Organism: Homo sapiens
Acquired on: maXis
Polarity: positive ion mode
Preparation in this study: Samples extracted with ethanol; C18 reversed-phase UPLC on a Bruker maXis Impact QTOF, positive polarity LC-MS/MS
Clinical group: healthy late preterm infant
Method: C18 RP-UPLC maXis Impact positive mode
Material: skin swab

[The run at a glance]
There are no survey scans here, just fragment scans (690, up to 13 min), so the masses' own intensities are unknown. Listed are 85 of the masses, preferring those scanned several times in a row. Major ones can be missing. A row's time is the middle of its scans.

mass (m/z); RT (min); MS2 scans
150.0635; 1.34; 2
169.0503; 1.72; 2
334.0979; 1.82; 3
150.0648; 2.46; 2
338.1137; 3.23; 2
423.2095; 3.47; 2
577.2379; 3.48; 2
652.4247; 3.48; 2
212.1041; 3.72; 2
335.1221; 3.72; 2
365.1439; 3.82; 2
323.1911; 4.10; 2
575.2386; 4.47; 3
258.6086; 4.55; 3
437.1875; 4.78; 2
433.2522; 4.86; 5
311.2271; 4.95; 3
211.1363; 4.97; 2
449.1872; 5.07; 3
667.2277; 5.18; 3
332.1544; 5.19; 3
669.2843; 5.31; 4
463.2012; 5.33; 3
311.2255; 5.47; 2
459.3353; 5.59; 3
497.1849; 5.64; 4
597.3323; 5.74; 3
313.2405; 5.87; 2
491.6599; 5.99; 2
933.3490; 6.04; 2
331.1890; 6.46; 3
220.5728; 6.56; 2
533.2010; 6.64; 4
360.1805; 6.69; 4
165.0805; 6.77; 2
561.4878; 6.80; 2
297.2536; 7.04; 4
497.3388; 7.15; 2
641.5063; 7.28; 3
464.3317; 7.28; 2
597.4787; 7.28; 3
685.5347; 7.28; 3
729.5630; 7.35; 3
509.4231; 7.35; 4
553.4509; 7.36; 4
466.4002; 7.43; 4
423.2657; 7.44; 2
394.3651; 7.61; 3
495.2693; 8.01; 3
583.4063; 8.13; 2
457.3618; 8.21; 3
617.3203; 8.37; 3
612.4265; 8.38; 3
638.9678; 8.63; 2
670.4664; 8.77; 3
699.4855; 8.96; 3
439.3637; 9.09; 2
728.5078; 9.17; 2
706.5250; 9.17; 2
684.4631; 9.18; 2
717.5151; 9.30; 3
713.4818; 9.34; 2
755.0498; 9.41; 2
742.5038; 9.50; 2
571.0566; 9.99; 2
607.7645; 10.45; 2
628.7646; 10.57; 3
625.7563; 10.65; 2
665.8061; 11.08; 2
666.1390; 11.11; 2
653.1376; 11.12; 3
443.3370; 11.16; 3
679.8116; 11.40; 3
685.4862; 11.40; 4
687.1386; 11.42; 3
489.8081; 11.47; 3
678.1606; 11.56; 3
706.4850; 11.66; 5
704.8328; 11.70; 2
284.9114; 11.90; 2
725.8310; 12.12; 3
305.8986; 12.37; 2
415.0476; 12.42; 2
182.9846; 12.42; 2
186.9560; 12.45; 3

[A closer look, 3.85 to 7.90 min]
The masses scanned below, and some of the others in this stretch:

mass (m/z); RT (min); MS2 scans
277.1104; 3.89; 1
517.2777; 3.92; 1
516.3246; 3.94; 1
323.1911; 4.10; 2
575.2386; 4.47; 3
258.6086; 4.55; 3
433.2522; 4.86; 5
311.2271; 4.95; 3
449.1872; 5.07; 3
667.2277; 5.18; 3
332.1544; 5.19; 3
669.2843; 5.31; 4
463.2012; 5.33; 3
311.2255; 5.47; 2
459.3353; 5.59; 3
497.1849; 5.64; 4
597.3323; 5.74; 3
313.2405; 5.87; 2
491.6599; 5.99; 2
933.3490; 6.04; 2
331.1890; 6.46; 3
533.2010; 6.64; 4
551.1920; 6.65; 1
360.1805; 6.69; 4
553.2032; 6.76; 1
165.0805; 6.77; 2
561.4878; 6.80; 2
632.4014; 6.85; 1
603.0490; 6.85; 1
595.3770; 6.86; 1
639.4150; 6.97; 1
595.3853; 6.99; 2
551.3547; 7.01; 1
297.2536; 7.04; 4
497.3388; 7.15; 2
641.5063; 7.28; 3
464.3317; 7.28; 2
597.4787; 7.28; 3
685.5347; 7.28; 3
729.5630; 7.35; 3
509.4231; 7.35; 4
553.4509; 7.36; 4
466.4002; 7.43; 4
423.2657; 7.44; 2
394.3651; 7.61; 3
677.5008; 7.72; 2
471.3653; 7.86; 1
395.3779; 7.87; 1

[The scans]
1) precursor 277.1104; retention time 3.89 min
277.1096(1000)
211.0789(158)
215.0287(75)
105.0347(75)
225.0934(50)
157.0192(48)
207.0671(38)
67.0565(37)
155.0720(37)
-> Best ion formula, uncertain: C15H17O5+. This scan alone may not settle the call.

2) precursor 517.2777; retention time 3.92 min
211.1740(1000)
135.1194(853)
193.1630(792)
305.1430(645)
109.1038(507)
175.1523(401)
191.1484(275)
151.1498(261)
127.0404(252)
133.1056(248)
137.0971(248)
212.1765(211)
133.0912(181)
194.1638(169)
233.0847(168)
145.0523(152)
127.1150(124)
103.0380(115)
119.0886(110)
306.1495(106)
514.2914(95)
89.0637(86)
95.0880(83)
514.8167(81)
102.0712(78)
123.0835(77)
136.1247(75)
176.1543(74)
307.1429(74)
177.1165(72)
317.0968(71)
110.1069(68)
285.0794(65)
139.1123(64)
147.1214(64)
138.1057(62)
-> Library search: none. No confident formula. Low-mass fragments fit 151.1498 C11H19+, 103.0380 C4H7O3+.

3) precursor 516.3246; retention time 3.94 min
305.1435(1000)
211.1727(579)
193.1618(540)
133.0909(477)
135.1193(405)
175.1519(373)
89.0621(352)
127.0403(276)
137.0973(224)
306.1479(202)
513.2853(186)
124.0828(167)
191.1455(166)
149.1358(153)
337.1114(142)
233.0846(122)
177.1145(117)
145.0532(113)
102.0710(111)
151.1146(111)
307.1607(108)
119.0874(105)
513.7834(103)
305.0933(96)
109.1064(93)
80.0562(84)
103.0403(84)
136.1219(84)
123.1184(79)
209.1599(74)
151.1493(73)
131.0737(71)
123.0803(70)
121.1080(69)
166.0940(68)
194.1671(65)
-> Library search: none. No confident formula. Low-mass fragments fit 151.1493 C11H19+, 123.1184 C9H15+.

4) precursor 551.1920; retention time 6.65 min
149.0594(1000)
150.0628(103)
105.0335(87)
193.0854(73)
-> The ion is C30H31O10+. Estimated probability 0.97. Class: Benzene and substituted derivatives. This scan alone may not settle the call.
Annotated peaks:
- 193.0854 C11H13O3+
- 149.0594 C9H9O2+
- 105.0335 C7H5O+

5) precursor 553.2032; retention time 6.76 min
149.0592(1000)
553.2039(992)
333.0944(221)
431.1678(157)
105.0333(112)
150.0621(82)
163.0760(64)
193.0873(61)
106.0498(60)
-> Best ion formula, uncertain: C28H34NaO10+. This scan alone may not settle the call. Estimated probability 0.74.
Ranked candidates for C28H34O10 [M+Na]+:
- bis[2-(2-benzoyloxyethoxy)ethyl] hexanedioate, O=C(CCCCC(=O)OCCOCCOC(=O)c1ccccc1)OCCOCCOC(=O)c1ccccc1: 26%
- something else: 74%
Annotated peaks:
- 553.2039 C28H34NaO10+ precursor
- 193.0873 C11H13O3+
- 163.0760 C10H11O2+
- 105.0333 C7H5O+

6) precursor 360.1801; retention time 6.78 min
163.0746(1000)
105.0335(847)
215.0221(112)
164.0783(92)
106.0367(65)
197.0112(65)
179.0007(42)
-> [M+NH4]+ of C20H22O5; best candidate, uncertain: Di(propylene glycol) dibenzoate, CC(COCC(C)OC(=O)c1ccccc1)OC(=O)c1ccccc1. Estimated probability 0.62. Class: Benzene and substituted derivatives.
Ranked candidates for C20H22O5 [M+NH4]+:
- Di(propylene glycol) dibenzoate, CC(COCC(C)OC(=O)c1ccccc1)OC(=O)c1ccccc1: 62%
- 2-(2-benzoyloxypropoxy)propyl benzoate, CC(COC(=O)c1ccccc1)OCC(C)OC(=O)c1ccccc1: 14%
- 2-(1-benzoyloxypropan-2-yloxy)propyl benzoate, CC(COC(=O)c1ccccc1)OC(C)COC(=O)c1ccccc1: 6%
- 3-(3-benzoyloxypropoxy)propyl benzoate, O=C(OCCCOCCCOC(=O)c1ccccc1)c1ccccc1: 4%
- something else: 14%
Annotated peaks:
- 163.0746 C10H11O2+
- 105.0335 C7H5O+

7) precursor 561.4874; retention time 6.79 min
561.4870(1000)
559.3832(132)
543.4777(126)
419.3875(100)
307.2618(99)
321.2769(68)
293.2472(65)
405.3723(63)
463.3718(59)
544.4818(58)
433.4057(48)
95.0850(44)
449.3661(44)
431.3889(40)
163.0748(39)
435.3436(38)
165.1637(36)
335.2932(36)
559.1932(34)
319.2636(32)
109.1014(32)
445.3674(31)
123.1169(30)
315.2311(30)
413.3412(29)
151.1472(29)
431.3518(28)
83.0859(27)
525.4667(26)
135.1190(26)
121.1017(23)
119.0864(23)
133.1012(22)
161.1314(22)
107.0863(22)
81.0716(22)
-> The ion is C36H65O4+. Estimated probability 1.00. Class: Fatty Acyls.
Annotated peaks:
- 561.4870 C36H65O4+ precursor
- 543.4777 C36H63O3+ (loss of H2O)
- 525.4667 C36H61O2+ (loss of 2 H2O)
- 449.3661 C28H49O4+
- 445.3674 C29H49O3+
- 435.3436 C27H47O4+
- 433.4057 C29H53O2+
- 431.3889 C29H51O2+
- 431.3518 C28H47O3+
- 419.3875 C28H51O2+
- 405.3723 C27H49O2+
- 335.2932 C22H39O2+
- 321.2769 C21H37O2+
- 319.2636 C21H35O2+
- 307.2618 C20H35O2+
- 293.2472 C19H33O2+
- 165.1637 C12H21+
- 163.0748 C10H11O2+
- 161.1314 C12H17+
- 151.1472 C11H19+
- 135.1190 C10H15+
- 133.1012 C10H13+
- 123.1169 C9H15+
- 121.1017 C9H13+
- 119.0864 C9H11+
- 109.1014 C8H13+
- 107.0863 C8H11+
- 95.0850 C7H11+
- 83.0859 C6H11+
- 81.0716 C6H9+

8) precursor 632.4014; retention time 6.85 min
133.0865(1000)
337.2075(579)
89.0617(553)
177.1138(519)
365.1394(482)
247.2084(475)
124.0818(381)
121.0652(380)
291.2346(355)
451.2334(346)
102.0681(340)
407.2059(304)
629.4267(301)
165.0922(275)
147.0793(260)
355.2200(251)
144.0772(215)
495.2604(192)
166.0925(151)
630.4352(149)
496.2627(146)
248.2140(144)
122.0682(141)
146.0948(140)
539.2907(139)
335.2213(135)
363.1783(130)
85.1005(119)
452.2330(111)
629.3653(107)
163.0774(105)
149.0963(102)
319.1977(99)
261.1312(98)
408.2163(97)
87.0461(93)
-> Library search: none. No confident formula. Low-mass fragments fit 89.0617 C4H9O2+, 85.1005 C6H13+. Commonly read as 89.0617 (polyethylene glycol unit), though other structures fit.

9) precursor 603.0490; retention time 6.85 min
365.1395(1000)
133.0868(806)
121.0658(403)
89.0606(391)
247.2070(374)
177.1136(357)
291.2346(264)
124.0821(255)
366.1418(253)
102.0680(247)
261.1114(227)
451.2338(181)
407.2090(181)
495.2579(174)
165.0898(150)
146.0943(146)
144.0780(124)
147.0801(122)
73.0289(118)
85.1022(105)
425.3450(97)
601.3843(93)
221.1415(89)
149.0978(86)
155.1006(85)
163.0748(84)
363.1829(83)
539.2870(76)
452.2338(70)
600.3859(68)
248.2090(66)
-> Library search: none. No confident formula. Low-mass fragments fit 89.0606 C4H9O2+, 85.1022 C6H13+, 73.0289 C3H5O2+. Commonly read as 89.0606 (polyethylene glycol unit), though other structures fit.

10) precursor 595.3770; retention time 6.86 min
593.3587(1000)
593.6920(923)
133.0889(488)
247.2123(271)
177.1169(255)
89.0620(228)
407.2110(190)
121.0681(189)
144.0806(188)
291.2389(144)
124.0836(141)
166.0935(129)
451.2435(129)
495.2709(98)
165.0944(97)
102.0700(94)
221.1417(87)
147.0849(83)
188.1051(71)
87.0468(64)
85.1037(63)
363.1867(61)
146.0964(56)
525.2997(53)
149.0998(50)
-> Best ion formula, uncertain: C31H56NaO9+. This scan alone may not settle the call.

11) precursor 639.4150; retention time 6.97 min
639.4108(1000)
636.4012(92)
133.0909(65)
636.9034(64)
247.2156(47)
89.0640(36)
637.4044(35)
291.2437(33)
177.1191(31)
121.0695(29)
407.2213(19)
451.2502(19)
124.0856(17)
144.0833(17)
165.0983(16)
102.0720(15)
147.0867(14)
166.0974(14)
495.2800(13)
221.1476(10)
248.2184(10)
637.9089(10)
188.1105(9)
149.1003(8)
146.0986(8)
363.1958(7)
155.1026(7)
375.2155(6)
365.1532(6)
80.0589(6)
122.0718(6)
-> Best ion formula, uncertain: C33H60NaO10+. This scan alone may not settle the call.

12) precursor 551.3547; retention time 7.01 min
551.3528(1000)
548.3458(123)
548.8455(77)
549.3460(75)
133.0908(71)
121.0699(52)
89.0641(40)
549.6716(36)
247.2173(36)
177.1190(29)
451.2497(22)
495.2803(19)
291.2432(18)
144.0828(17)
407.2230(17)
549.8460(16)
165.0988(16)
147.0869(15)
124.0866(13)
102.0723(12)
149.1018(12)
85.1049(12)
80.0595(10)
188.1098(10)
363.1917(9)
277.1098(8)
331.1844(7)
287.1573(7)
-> Best ion formula, uncertain: C29H52NaO8+. Another ion of the same compound would help confirm this.

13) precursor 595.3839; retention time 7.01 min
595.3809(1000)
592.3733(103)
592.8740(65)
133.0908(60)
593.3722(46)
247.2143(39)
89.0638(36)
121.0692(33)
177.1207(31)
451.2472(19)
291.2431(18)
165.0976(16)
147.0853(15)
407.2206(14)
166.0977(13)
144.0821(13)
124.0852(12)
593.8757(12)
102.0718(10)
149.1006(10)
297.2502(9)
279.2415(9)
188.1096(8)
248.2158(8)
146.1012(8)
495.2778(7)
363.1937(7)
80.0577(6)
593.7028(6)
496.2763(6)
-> Best ion formula, uncertain: C31H56NaO9+. This scan alone may not settle the call.

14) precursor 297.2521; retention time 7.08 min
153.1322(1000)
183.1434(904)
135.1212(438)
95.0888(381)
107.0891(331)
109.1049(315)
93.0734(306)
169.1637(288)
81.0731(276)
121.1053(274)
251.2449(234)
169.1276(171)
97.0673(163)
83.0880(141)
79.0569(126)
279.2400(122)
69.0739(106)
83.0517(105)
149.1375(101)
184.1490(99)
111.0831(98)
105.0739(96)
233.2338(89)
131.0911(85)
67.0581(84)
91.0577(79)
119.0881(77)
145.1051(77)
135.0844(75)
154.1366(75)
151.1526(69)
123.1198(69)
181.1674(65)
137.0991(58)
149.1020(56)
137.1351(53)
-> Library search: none. No confident formula. Mass differences fit H2O to 279.2400, CH2O2 to 251.2449.

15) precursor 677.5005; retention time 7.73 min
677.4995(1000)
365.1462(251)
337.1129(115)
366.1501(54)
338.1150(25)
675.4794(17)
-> Best ion formula, uncertain: C40H69O8+. Another ion of the same compound would help confirm this.

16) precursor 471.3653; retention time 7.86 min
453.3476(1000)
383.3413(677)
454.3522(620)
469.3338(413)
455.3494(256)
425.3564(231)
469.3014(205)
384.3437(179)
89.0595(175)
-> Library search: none. No confident formula. Mass differences fit CH2O2 to 425.3564. Low-mass fragments fit 89.0595 C4H9O2+. Commonly read as 89.0595 (polyethylene glycol unit), though other structures fit.

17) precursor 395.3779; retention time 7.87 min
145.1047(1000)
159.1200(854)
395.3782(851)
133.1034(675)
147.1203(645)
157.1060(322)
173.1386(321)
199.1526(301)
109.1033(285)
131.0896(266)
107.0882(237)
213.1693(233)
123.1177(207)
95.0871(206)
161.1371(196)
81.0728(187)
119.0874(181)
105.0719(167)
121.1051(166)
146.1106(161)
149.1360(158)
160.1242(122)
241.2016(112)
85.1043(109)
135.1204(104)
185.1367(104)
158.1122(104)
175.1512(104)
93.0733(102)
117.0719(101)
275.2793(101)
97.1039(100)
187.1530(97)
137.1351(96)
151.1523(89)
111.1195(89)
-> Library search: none. No confident formula. Low-mass fragments fit 123.1177 C9H15+, 109.1033 C8H13+, 95.0871 C7H11+.

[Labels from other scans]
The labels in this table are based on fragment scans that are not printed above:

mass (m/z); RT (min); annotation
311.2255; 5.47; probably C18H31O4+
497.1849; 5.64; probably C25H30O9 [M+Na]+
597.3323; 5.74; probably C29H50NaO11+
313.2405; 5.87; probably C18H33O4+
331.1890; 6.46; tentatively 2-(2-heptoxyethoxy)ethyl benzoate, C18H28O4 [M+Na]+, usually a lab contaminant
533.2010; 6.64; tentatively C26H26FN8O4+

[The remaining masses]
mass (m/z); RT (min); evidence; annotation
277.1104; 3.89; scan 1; tentatively C15H17O5+
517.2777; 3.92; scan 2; unknown
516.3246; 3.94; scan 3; unknown
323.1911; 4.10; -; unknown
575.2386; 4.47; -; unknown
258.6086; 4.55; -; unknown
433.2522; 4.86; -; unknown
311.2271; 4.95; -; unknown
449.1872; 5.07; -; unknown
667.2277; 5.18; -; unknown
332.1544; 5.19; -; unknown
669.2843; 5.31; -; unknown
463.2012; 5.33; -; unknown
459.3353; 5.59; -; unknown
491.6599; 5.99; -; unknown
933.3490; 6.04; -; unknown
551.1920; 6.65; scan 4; probably C30H31O10+
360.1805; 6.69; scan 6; tentatively Di(propylene glycol) dibenzoate, C20H22O5 [M+NH4]+, usually a lab contaminant
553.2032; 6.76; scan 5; tentatively C28H34NaO10+
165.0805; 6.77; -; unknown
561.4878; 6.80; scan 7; C36H65O4+
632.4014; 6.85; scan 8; unknown
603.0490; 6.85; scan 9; unknown
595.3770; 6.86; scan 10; tentatively C31H56NaO9+
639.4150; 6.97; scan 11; tentatively C33H60NaO10+
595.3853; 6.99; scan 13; tentatively C31H56NaO9+
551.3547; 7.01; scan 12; tentatively C29H52NaO8+
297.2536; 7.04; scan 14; unknown
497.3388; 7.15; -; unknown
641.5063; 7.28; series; likely a PEG-type polymer or detergent, one of a series with steps of C2H4O
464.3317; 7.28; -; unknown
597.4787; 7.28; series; likely a PEG-type polymer or detergent, one of a series with steps of C2H4O
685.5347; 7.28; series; likely a PEG-type polymer or detergent, one of a series with steps of C2H4O
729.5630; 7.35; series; likely a PEG-type polymer or detergent, one of a series with steps of C2H4O
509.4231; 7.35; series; likely a PEG-type polymer or detergent, one of a series with steps of C2H4O
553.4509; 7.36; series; likely a PEG-type polymer or detergent, one of a series with steps of C2H4O
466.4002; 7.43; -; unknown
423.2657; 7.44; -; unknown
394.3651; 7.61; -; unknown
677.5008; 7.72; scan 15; tentatively C40H69O8+
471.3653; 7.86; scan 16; unknown
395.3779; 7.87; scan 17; unknown